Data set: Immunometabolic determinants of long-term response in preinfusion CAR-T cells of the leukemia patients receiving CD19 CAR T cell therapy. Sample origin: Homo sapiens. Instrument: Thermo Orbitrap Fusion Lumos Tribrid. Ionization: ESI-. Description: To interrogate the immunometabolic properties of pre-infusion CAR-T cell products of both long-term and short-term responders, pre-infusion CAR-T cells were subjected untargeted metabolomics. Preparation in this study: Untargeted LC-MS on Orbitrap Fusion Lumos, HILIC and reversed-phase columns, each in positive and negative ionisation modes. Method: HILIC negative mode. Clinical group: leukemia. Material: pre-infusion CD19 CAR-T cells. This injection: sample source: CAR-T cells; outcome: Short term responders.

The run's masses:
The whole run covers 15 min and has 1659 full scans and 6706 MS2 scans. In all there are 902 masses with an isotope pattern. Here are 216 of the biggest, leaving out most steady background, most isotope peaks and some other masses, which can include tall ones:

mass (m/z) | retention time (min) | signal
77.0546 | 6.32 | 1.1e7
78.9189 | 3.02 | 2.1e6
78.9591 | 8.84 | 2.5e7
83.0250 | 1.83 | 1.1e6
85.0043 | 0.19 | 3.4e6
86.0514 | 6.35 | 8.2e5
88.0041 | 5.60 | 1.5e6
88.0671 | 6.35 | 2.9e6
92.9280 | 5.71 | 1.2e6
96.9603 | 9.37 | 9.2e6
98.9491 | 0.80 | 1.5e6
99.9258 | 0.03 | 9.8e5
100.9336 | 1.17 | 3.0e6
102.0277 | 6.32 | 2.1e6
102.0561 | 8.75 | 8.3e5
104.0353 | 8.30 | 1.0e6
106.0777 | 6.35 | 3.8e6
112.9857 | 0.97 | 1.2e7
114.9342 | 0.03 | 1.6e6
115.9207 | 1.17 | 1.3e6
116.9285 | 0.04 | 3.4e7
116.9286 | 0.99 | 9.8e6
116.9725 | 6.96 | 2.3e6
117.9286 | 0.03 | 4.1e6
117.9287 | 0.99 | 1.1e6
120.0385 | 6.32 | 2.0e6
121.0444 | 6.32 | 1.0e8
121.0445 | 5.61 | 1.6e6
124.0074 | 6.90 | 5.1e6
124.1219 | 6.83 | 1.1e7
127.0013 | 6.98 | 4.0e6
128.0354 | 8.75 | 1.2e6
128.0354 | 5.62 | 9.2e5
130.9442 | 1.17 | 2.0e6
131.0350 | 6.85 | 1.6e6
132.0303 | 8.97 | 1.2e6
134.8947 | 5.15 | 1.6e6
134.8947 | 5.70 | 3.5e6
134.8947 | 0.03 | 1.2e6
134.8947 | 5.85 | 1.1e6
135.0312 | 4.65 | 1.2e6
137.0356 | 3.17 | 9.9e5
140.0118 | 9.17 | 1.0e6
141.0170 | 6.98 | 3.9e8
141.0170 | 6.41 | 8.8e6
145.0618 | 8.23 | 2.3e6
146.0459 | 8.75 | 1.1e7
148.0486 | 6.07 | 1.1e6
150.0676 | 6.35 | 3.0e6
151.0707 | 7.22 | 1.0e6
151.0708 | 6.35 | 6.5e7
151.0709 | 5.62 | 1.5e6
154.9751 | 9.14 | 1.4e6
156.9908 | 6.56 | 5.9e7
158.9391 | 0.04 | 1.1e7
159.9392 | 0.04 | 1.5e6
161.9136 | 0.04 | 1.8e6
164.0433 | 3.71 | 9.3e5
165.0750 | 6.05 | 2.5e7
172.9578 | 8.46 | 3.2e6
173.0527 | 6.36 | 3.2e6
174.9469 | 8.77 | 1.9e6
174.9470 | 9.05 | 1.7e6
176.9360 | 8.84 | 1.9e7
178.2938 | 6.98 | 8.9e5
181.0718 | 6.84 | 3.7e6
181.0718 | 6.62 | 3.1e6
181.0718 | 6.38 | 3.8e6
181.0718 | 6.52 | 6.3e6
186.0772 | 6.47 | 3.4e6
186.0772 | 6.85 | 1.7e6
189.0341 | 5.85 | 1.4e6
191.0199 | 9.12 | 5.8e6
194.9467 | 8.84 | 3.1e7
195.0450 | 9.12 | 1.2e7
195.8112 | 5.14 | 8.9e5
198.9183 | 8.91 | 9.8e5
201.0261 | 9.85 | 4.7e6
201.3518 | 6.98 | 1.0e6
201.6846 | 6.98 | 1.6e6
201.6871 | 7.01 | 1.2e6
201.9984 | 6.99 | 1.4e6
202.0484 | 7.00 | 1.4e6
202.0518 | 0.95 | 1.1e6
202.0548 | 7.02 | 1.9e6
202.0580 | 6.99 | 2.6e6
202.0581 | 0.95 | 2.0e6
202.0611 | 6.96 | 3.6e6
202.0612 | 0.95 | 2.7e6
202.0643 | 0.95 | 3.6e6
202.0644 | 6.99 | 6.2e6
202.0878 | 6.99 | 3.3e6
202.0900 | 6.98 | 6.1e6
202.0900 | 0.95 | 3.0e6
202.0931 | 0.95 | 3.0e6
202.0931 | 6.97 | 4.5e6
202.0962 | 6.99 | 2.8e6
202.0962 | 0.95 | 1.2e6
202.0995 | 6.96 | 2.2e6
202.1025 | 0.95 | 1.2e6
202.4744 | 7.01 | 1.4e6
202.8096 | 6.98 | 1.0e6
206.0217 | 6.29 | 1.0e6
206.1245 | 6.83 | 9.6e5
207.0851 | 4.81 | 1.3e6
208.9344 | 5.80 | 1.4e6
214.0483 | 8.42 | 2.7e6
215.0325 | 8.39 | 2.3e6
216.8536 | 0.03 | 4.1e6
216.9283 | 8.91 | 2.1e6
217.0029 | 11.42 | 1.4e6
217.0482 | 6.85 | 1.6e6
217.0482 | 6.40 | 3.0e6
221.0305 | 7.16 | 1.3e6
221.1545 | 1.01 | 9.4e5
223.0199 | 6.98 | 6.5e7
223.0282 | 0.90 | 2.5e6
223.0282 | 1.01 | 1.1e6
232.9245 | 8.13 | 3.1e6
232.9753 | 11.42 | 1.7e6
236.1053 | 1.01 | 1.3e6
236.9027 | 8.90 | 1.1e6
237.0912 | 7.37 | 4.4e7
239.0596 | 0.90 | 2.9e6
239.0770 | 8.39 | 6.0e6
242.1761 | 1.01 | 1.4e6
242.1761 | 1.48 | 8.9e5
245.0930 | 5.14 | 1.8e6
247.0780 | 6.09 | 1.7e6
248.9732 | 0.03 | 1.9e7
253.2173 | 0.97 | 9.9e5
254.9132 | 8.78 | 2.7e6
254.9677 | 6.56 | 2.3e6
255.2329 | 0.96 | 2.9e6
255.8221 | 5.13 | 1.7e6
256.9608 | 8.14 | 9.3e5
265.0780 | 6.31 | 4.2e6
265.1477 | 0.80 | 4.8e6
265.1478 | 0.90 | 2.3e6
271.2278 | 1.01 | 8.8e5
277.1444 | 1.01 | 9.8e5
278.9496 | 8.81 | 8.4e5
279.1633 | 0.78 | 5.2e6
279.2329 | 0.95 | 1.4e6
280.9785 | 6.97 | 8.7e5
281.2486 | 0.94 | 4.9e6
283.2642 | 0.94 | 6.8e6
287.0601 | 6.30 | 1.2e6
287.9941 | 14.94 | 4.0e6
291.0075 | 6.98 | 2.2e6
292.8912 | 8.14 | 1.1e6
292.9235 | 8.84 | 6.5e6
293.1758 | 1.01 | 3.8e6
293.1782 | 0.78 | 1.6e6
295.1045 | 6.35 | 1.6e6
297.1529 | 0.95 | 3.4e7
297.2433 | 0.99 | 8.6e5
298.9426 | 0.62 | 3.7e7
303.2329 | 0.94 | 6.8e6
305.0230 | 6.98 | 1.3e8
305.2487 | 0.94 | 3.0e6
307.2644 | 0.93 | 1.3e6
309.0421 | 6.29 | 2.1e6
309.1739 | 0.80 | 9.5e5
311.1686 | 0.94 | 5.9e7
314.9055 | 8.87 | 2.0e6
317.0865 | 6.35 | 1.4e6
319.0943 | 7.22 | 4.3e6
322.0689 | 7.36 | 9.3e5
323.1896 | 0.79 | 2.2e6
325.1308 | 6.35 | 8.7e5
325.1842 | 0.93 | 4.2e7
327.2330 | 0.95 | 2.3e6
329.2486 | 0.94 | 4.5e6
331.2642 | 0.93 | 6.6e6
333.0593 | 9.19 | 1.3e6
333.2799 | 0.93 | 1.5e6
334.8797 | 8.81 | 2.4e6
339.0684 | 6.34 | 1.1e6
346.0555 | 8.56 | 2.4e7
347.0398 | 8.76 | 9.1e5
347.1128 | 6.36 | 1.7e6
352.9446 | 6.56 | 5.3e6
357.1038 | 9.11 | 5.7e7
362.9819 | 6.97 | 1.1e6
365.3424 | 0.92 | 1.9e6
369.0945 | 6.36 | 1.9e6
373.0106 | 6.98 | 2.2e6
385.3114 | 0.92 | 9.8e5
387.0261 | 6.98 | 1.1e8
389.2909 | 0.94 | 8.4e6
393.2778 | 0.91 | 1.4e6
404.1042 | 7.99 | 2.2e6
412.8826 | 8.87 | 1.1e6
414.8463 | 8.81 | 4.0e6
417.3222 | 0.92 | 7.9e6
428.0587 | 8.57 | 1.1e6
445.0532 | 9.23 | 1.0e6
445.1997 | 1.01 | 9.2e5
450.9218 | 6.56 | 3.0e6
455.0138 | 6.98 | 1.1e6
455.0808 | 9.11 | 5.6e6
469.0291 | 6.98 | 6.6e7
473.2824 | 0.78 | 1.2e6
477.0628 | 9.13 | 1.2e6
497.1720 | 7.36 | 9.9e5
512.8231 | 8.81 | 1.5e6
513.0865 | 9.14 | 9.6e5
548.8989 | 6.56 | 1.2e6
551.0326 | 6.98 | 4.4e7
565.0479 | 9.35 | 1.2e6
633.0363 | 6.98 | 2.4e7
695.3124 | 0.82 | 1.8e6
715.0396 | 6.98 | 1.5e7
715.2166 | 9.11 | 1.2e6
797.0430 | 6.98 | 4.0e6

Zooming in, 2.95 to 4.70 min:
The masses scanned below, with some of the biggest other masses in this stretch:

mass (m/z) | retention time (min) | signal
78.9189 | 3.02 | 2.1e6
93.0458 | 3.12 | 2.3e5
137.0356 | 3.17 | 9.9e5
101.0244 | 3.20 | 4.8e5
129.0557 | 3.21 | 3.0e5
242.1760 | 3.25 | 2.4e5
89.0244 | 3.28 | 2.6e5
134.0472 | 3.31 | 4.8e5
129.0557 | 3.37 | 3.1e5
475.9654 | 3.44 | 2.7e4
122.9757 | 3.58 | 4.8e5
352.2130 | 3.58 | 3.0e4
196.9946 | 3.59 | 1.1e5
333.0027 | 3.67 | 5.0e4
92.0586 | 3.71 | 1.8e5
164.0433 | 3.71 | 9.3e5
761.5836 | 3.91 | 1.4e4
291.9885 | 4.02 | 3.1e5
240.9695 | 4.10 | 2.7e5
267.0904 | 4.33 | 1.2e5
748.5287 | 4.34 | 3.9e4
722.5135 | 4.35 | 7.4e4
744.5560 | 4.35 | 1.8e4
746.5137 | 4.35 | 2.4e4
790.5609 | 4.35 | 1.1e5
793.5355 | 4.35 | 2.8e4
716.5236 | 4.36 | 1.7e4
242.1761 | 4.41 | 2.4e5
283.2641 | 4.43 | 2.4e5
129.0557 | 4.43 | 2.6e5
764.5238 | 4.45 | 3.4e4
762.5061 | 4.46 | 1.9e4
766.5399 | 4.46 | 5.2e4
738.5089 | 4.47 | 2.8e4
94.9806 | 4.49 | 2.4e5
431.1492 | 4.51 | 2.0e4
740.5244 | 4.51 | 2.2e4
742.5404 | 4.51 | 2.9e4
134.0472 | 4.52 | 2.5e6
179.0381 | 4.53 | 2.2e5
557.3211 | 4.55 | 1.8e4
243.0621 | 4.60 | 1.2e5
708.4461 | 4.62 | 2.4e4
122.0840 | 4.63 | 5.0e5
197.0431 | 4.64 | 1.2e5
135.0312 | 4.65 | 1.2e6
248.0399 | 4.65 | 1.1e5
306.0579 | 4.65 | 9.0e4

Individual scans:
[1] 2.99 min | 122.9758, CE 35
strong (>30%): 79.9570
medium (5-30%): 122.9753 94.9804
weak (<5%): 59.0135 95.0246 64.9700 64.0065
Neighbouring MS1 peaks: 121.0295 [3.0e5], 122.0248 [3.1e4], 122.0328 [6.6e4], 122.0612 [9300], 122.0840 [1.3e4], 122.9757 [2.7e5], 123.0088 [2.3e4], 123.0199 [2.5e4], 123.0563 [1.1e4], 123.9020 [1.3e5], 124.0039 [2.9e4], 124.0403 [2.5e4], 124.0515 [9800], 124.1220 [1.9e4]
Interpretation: Composition C2H3O4S-; not identified further.
Peak assignments: 122.9753 = C2H3O4S- precursor; 94.9804 = CH3O3S-

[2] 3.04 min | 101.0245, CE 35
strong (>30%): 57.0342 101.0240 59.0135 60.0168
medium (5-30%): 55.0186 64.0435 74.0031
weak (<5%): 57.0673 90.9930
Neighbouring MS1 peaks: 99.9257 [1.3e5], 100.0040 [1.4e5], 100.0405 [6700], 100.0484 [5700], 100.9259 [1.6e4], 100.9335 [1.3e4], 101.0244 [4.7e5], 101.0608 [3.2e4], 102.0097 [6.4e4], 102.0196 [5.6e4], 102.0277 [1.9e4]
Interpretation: Composition C4H5O3-; not identified further.
Peak assignments: 101.0240 = C4H5O3- precursor; 59.0135 = C2H3O2-; 57.0342 = C3H5O-; 55.0186 = C3H3O-

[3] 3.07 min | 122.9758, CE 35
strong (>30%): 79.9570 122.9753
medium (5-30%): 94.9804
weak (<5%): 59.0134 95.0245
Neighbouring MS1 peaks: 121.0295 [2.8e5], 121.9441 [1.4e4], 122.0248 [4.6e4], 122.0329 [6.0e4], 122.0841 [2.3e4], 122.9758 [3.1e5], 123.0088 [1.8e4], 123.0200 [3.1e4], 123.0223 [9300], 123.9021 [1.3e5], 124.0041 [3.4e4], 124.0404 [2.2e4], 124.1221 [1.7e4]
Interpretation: Composition C2H3O4S-; not identified further. Likely class: Organic sulfonic acids and derivatives.
Peak assignments: 122.9753 = C2H3O4S- precursor; 94.9804 = CH3O3S-

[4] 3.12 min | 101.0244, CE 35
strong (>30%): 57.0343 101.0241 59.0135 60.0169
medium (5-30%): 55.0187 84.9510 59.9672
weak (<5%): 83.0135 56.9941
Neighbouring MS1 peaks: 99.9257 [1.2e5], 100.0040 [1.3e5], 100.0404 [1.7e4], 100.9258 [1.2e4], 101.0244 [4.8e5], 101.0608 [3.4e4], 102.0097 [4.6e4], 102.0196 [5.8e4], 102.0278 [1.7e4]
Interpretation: Composition C4H5O3-; not identified further.
Peak assignments: 101.0241 = C4H5O3- precursor; 83.0135 = C4H3O2-; 59.0135 = C2H3O2-; 57.0343 = C3H5O-; 55.0187 = C3H3O-

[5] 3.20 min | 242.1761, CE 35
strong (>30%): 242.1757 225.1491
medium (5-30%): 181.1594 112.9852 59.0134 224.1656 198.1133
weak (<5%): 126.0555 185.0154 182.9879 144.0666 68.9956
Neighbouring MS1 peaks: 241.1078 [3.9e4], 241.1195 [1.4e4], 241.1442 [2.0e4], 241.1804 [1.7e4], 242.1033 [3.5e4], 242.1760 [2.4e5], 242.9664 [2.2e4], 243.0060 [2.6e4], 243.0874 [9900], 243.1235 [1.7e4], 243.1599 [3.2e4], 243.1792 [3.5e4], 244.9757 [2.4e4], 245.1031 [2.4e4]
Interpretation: C13H24NO3-; most likely C13H25NO3 as [M-H]-. No structure assigned.
Candidates for C13H25NO3 [M-H]-, with the chance of each: 13-amino-13-oxotridecanoic acid, NC(=O)CCCCCCCCCCCC(=O)O (in silico) 18%; none of these 82%
Peak assignments: 242.1757 = C13H24NO3- precursor; 225.1491 = C13H21O3-; 224.1656 = C13H22NO2-; 198.1133 = C10H16NO3-; 181.1594 = C12H21O-; 144.0666 = C6H10NO3-; 126.0555 = C6H8NO2-; 59.0134 = C2H3O2-

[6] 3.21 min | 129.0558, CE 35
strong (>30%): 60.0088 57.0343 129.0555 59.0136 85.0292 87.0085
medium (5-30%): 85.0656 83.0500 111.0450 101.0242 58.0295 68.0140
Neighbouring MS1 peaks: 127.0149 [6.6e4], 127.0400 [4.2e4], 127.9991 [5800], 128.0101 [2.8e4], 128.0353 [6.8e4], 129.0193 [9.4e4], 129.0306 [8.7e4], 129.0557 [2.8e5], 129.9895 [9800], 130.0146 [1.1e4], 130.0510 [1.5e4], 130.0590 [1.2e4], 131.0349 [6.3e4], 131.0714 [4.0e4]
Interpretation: Composition C6H9O3-; not identified further.
Peak assignments: 129.0555 = C6H9O3- precursor; 111.0450 = C6H7O2-; 101.0242 = C4H5O3-; 87.0085 = C3H3O3-; 85.0656 = C5H9O-; 85.0292 = C4H5O2-; 83.0500 = C5H7O-; 59.0136 = C2H3O2-; 57.0343 = C3H5O-

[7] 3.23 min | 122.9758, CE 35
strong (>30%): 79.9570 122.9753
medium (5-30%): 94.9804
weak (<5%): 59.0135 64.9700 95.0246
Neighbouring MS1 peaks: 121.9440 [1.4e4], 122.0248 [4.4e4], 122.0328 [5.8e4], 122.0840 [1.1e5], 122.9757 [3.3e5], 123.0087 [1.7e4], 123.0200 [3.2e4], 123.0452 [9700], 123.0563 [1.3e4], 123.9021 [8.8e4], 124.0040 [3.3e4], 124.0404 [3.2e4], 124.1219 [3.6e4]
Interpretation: Composition C2H3O4S-; not identified further. Likely class: Organic sulfonic acids and derivatives.
Peak assignments: 122.9753 = C2H3O4S- precursor; 94.9804 = CH3O3S-

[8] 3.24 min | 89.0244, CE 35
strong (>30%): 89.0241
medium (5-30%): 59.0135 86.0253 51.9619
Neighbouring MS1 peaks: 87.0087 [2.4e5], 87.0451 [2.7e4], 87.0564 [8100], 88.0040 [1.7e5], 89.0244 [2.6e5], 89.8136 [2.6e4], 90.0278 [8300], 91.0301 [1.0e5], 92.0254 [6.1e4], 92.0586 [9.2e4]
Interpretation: C3H5O3-; most likely C3H6O3 as [M-H]-. No structure assigned.
Candidates for C3H6O3 [M-H]-, with the chance of each: 3-hydroxypropionic acid, O=C(O)CCO 36%; Methoxyacetic acid, COCC(=O)O 11%; 3-(hydroxymethyl)oxiran-2-ol, OCC1OC1O 8%; none of these 45%
Peak assignments: 89.0241 = C3H5O3- precursor; 59.0135 = C2H3O2-

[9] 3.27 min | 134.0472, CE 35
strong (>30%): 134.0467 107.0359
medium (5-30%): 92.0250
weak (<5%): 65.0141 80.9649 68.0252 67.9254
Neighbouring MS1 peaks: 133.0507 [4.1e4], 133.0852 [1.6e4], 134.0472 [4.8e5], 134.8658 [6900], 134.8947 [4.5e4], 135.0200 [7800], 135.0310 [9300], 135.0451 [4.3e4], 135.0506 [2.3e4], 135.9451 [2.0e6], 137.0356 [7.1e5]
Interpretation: C5H5N5, seen as [M-H]-; assigned to Adenine, Nc1nc[nH]c2ncnc1-2.
Candidates for C5H5N5 [M-H]-, with the chance of each: Adenine, Nc1nc[nH]c2ncnc1-2 95%; none of these 5%
Peak assignments: 134.0467 = C5H4N5- precursor; 107.0359 = C4H3N4-; 92.0250 = C4H2N3-; 65.0141 = C3HN2-

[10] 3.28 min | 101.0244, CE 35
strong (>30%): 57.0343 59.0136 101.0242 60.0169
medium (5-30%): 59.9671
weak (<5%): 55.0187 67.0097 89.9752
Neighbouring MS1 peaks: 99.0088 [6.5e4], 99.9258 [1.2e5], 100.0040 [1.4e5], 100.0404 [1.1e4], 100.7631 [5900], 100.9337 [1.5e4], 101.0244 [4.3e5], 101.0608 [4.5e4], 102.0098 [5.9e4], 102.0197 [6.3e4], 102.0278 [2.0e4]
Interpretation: Composition C4H5O3-; not identified further.
Peak assignments: 101.0242 = C4H5O3- precursor; 59.0136 = C2H3O2-; 57.0343 = C3H5O-; 55.0187 = C3H3O-

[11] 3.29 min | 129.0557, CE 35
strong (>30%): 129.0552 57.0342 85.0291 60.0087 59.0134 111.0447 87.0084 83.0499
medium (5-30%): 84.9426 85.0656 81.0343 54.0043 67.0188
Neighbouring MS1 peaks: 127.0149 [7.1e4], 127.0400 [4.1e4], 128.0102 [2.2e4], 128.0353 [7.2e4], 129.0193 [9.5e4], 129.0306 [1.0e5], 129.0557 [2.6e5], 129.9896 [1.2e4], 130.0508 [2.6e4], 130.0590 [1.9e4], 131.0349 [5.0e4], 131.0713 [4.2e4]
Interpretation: Composition C6H9O3-; not identified further.
Peak assignments: 129.0552 = C6H9O3- precursor; 111.0447 = C6H7O2-; 87.0084 = C3H3O3-; 85.0656 = C5H9O-; 85.0291 = C4H5O2-; 83.0499 = C5H7O-; 81.0343 = C5H5O-; 67.0188 = C4H3O-; 59.0134 = C2H3O2-; 57.0342 = C3H5O-

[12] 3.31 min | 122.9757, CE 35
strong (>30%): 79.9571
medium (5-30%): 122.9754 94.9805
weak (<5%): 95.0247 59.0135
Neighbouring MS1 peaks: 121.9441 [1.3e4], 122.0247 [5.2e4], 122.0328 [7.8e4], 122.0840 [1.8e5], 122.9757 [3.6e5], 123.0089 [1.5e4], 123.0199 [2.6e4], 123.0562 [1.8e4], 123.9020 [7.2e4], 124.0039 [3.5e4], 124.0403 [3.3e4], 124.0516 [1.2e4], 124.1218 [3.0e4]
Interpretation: Composition C2H3O4S-; not identified further.
Peak assignments: 122.9754 = C2H3O4S- precursor; 94.9805 = CH3O3S-

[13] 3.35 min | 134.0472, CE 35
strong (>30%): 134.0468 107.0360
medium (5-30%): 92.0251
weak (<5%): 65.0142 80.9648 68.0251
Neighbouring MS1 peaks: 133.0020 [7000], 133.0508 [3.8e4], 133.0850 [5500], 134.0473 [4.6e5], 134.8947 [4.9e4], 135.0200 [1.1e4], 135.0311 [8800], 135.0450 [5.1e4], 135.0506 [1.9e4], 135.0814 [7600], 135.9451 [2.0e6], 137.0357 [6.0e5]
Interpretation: C5H5N5, seen as [M-H]-; assigned to Adenine, Nc1nc[nH]c2ncnc1-2.
Candidates for C5H5N5 [M-H]-, with the chance of each: Adenine, Nc1nc[nH]c2ncnc1-2 95%; none of these 5%
Peak assignments: 134.0468 = C5H4N5- precursor; 107.0360 = C4H3N4-; 92.0251 = C4H2N3-; 65.0142 = C3HN2-

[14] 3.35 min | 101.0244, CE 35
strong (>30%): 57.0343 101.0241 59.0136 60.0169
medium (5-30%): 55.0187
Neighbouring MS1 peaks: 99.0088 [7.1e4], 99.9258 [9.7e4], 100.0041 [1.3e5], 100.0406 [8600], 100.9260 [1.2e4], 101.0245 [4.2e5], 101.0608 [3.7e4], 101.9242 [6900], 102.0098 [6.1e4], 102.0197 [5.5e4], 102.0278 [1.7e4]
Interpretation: Composition C4H5O3-; not identified further.
Peak assignments: 101.0241 = C4H5O3- precursor; 59.0136 = C2H3O2-; 57.0343 = C3H5O-; 55.0187 = C3H3O-

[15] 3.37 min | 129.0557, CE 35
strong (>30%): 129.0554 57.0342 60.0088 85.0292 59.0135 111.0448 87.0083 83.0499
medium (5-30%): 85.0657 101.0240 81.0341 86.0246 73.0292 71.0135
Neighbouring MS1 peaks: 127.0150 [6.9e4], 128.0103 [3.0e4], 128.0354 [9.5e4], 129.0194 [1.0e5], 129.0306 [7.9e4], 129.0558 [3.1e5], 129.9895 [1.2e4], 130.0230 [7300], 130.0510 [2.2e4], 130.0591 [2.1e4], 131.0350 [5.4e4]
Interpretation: Composition C6H9O3-; not identified further.
Peak assignments: 129.0554 = C6H9O3- precursor; 111.0448 = C6H7O2-; 101.0240 = C4H5O3-; 87.0083 = C3H3O3-; 85.0657 = C5H9O-; 85.0292 = C4H5O2-; 83.0499 = C5H7O-; 81.0341 = C5H5O-; 73.0292 = C3H5O2-; 71.0135 = C3H3O2-; 59.0135 = C2H3O2-; 57.0342 = C3H5O-

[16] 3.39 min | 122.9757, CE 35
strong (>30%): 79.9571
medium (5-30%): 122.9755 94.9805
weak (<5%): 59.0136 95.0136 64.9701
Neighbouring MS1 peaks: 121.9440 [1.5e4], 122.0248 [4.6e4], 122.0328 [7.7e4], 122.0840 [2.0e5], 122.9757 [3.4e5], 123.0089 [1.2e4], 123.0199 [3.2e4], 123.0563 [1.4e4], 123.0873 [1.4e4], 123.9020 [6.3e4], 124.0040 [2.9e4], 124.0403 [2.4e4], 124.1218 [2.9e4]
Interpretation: Composition C2H3O4S-; not identified further. Likely class: Organic sulfonic acids and derivatives.
Peak assignments: 122.9755 = C2H3O4S- precursor; 94.9805 = CH3O3S-

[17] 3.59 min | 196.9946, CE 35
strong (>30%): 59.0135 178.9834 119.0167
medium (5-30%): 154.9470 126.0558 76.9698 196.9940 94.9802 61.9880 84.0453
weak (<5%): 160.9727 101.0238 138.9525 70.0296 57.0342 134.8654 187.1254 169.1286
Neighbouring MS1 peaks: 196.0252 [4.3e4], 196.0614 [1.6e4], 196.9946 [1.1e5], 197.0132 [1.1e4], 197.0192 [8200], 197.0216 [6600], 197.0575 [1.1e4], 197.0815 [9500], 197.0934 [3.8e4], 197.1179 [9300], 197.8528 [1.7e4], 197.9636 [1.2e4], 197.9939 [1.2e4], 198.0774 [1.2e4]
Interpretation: Neutral losses: H2O to 178.9834, C3H6 to 154.9470. Formula candidates: C5H9O4S2- 0.77. The first would be C5H10O4S2 as [M-H]-. Assuming C5H9O4S2-: assigned ions: 178.9834 C5H7O3S2-, 154.9470 C2H3O4S2-, 119.0167 C4H7O2S-, 94.9802 CH3O3S-, 76.9698 CHO2S-, 59.0135 C2H3O2-. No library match.

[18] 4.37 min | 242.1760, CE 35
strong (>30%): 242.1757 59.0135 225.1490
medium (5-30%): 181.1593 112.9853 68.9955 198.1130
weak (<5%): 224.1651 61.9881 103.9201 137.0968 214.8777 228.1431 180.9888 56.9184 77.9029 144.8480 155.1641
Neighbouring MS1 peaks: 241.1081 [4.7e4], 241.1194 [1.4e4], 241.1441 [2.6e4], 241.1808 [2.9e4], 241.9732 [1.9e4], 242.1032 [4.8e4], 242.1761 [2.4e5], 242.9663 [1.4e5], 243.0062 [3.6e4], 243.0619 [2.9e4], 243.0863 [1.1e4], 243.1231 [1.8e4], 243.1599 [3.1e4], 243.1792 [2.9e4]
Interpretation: C13H24NO3-; most likely C13H25NO3 as [M-H]-. No structure assigned.
Candidates for C13H25NO3 [M-H]-, with the chance of each: 13-amino-13-oxotridecanoic acid, NC(=O)CCCCCCCCCCCC(=O)O (in silico) 7%; 2-amino-4-oxotridecanoic acid, CCCCCCCCCC(=O)CC(N)C(=O)O 4%; none of these 89%
Peak assignments: 242.1757 = C13H24NO3- precursor; 225.1490 = C13H21O3-; 224.1651 = C13H22NO2-; 198.1130 = C10H16NO3-; 181.1593 = C12H21O-; 137.0968 = C9H13O-; 59.0135 = C2H3O2-

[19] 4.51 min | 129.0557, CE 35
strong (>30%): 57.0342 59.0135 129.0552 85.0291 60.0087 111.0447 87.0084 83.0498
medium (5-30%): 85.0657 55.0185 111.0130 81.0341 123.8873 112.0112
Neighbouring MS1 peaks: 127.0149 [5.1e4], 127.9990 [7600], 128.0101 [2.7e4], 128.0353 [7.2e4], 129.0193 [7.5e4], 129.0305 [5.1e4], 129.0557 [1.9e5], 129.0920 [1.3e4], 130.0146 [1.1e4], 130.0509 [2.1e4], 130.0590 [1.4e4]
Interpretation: Composition C6H9O3-; not identified further.
Peak assignments: 129.0552 = C6H9O3- precursor; 111.0447 = C6H7O2-; 87.0084 = C3H3O3-; 85.0657 = C5H9O-; 85.0291 = C4H5O2-; 83.0498 = C5H7O-; 81.0341 = C5H5O-; 59.0135 = C2H3O2-; 57.0342 = C3H5O-; 55.0185 = C3H3O-

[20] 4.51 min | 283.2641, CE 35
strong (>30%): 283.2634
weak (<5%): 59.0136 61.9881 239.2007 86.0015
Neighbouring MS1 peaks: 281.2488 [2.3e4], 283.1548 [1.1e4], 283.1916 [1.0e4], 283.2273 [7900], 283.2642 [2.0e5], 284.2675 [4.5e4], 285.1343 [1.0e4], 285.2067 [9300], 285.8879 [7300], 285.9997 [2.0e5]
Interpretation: Composition C18H35O2-; not identified further.
Peak assignments: 283.2634 = C18H35O2- precursor; 239.2007 = C15H27O2-; 59.0136 = C2H3O2-

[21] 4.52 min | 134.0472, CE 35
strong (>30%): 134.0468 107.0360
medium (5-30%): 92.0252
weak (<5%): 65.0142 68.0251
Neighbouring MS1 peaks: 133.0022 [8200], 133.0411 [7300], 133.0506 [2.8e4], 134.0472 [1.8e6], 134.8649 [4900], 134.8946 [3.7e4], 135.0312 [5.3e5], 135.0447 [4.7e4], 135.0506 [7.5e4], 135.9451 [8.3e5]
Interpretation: C5H5N5, seen as [M-H]-; assigned to Adenine, Nc1nc[nH]c2ncnc1-2.
Candidates for C5H5N5 [M-H]-, with the chance of each: Adenine, Nc1nc[nH]c2ncnc1-2 95%; none of these 5%
Peak assignments: 134.0468 = C5H4N5- precursor; 107.0360 = C4H3N4-; 92.0252 = C4H2N3-; 65.0142 = C3HN2-

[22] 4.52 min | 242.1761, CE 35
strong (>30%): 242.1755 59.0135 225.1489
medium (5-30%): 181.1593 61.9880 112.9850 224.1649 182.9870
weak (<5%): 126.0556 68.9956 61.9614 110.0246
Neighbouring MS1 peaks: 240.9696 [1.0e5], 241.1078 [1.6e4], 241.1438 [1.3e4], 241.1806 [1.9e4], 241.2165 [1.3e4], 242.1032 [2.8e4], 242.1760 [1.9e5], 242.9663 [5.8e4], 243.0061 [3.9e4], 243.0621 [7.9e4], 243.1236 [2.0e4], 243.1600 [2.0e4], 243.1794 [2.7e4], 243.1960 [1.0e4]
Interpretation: Composition C13H24NO3-; not identified further.
Peak assignments: 242.1755 = C13H24NO3- precursor; 225.1489 = C13H21O3-; 224.1649 = C13H22NO2-; 181.1593 = C12H21O-; 126.0556 = C6H8NO2-; 110.0246 = C5H4NO2-; 59.0135 = C2H3O2-

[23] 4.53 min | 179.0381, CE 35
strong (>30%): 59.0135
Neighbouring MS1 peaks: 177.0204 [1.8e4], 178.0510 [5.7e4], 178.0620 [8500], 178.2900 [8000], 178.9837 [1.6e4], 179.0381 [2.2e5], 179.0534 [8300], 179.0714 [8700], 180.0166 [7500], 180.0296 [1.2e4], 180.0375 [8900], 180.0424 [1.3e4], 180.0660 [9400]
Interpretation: Best ion formula, uncertain: C6H11O4S-.
Peak assignments: 59.0135 = C2H3O2-

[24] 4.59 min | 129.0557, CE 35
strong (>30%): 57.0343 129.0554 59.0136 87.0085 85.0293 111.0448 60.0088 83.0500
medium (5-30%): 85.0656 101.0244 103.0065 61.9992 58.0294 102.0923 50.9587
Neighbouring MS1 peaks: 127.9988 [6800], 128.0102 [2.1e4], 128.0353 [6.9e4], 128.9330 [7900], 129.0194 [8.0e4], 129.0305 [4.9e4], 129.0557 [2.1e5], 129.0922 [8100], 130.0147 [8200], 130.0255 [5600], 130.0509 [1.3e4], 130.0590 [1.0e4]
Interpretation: Composition C6H9O3-; not identified further.
Peak assignments: 129.0554 = C6H9O3- precursor; 111.0448 = C6H7O2-; 101.0244 = C4H5O3-; 87.0085 = C3H3O3-; 85.0656 = C5H9O-; 85.0293 = C4H5O2-; 83.0500 = C5H7O-; 59.0136 = C2H3O2-; 57.0343 = C3H5O-

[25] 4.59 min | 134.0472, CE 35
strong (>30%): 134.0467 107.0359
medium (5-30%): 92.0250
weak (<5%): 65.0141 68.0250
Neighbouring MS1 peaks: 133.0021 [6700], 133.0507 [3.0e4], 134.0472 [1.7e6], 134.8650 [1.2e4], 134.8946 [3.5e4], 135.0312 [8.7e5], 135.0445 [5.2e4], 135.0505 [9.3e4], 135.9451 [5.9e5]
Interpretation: Adenine, C5H5N5, [M-H]-, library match (level 2). SMILES Nc1ncnc2[nH]cnc12.
Peak assignments: 134.0467 = C5H4N5- precursor; 107.0359 = C4H3N4-; 92.0250 = C4H2N3-; 65.0141 = C3HN2-

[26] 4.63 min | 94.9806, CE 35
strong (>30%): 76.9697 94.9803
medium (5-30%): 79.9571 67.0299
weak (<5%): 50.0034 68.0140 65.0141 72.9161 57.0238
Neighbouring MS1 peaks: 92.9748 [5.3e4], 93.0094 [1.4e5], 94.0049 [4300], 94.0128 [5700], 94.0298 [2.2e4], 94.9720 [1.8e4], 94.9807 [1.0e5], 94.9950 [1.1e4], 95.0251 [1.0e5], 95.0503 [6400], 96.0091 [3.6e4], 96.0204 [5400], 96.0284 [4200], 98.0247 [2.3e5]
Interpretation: Composition CH3O3S-; not identified further. Possibly formed in the source.
Peak assignments: 94.9803 = CH3O3S- precursor; 76.9697 = CHO2S-

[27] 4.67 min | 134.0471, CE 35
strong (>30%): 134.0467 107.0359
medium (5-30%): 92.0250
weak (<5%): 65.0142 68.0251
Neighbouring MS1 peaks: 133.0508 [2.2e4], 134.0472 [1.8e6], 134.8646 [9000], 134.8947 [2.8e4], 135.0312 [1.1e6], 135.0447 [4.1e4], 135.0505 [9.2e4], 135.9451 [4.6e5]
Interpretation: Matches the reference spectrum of Adenine. Formula C5H5N5, ion [M-H]-, structure Nc1ncnc2[nH]cnc12.
Peak assignments: 134.0467 = C5H4N5- precursor; 107.0359 = C4H3N4-; 92.0250 = C4H2N3-; 65.0142 = C3HN2-

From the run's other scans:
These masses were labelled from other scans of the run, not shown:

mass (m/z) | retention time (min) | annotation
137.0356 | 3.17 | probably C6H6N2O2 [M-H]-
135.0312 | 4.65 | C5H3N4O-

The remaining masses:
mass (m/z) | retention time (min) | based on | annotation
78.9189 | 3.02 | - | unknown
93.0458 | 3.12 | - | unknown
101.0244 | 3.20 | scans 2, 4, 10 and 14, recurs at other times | C4H5O3- (perhaps background, or a peak's tail)
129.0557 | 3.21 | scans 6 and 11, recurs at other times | C6H9O3- (perhaps background, or a peak's tail)
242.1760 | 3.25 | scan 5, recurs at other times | probably C13H25NO3 [M-H]- (perhaps background, or a peak's tail)
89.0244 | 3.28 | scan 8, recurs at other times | probably C3H6O3 [M-H]- (perhaps background, or a peak's tail)
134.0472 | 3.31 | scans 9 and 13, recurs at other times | Adenine, C5H5N5 [M-H]- (perhaps background, or a peak's tail)
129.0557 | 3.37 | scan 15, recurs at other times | C6H9O3- (perhaps background, or a peak's tail)
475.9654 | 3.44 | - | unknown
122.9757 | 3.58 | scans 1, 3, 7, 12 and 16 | C2H3O4S-
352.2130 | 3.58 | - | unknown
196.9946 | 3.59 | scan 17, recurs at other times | unknown (perhaps background, or a peak's tail)
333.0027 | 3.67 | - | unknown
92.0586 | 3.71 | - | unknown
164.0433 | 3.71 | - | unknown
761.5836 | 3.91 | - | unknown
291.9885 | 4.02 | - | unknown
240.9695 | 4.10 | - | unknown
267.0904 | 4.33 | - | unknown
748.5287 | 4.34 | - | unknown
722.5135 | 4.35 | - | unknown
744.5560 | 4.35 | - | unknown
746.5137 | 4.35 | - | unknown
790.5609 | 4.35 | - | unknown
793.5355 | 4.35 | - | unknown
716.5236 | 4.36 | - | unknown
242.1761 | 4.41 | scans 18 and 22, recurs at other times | probably C13H25NO3 [M-H]- (perhaps background, or a peak's tail)
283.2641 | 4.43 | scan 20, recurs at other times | C18H35O2- (perhaps background, or a peak's tail)
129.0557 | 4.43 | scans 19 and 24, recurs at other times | C6H9O3- (perhaps background, or a peak's tail)
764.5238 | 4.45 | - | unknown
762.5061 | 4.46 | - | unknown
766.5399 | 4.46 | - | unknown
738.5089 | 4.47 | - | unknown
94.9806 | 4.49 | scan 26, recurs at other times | probably CH3O3S- (perhaps background, or a peak's tail)
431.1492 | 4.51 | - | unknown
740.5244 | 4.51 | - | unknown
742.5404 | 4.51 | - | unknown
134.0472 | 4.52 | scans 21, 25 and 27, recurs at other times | Adenine, C5H5N5 [M-H]- (perhaps background, or a peak's tail)
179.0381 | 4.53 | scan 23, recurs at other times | tentatively C6H11O4S- (perhaps background, or a peak's tail)
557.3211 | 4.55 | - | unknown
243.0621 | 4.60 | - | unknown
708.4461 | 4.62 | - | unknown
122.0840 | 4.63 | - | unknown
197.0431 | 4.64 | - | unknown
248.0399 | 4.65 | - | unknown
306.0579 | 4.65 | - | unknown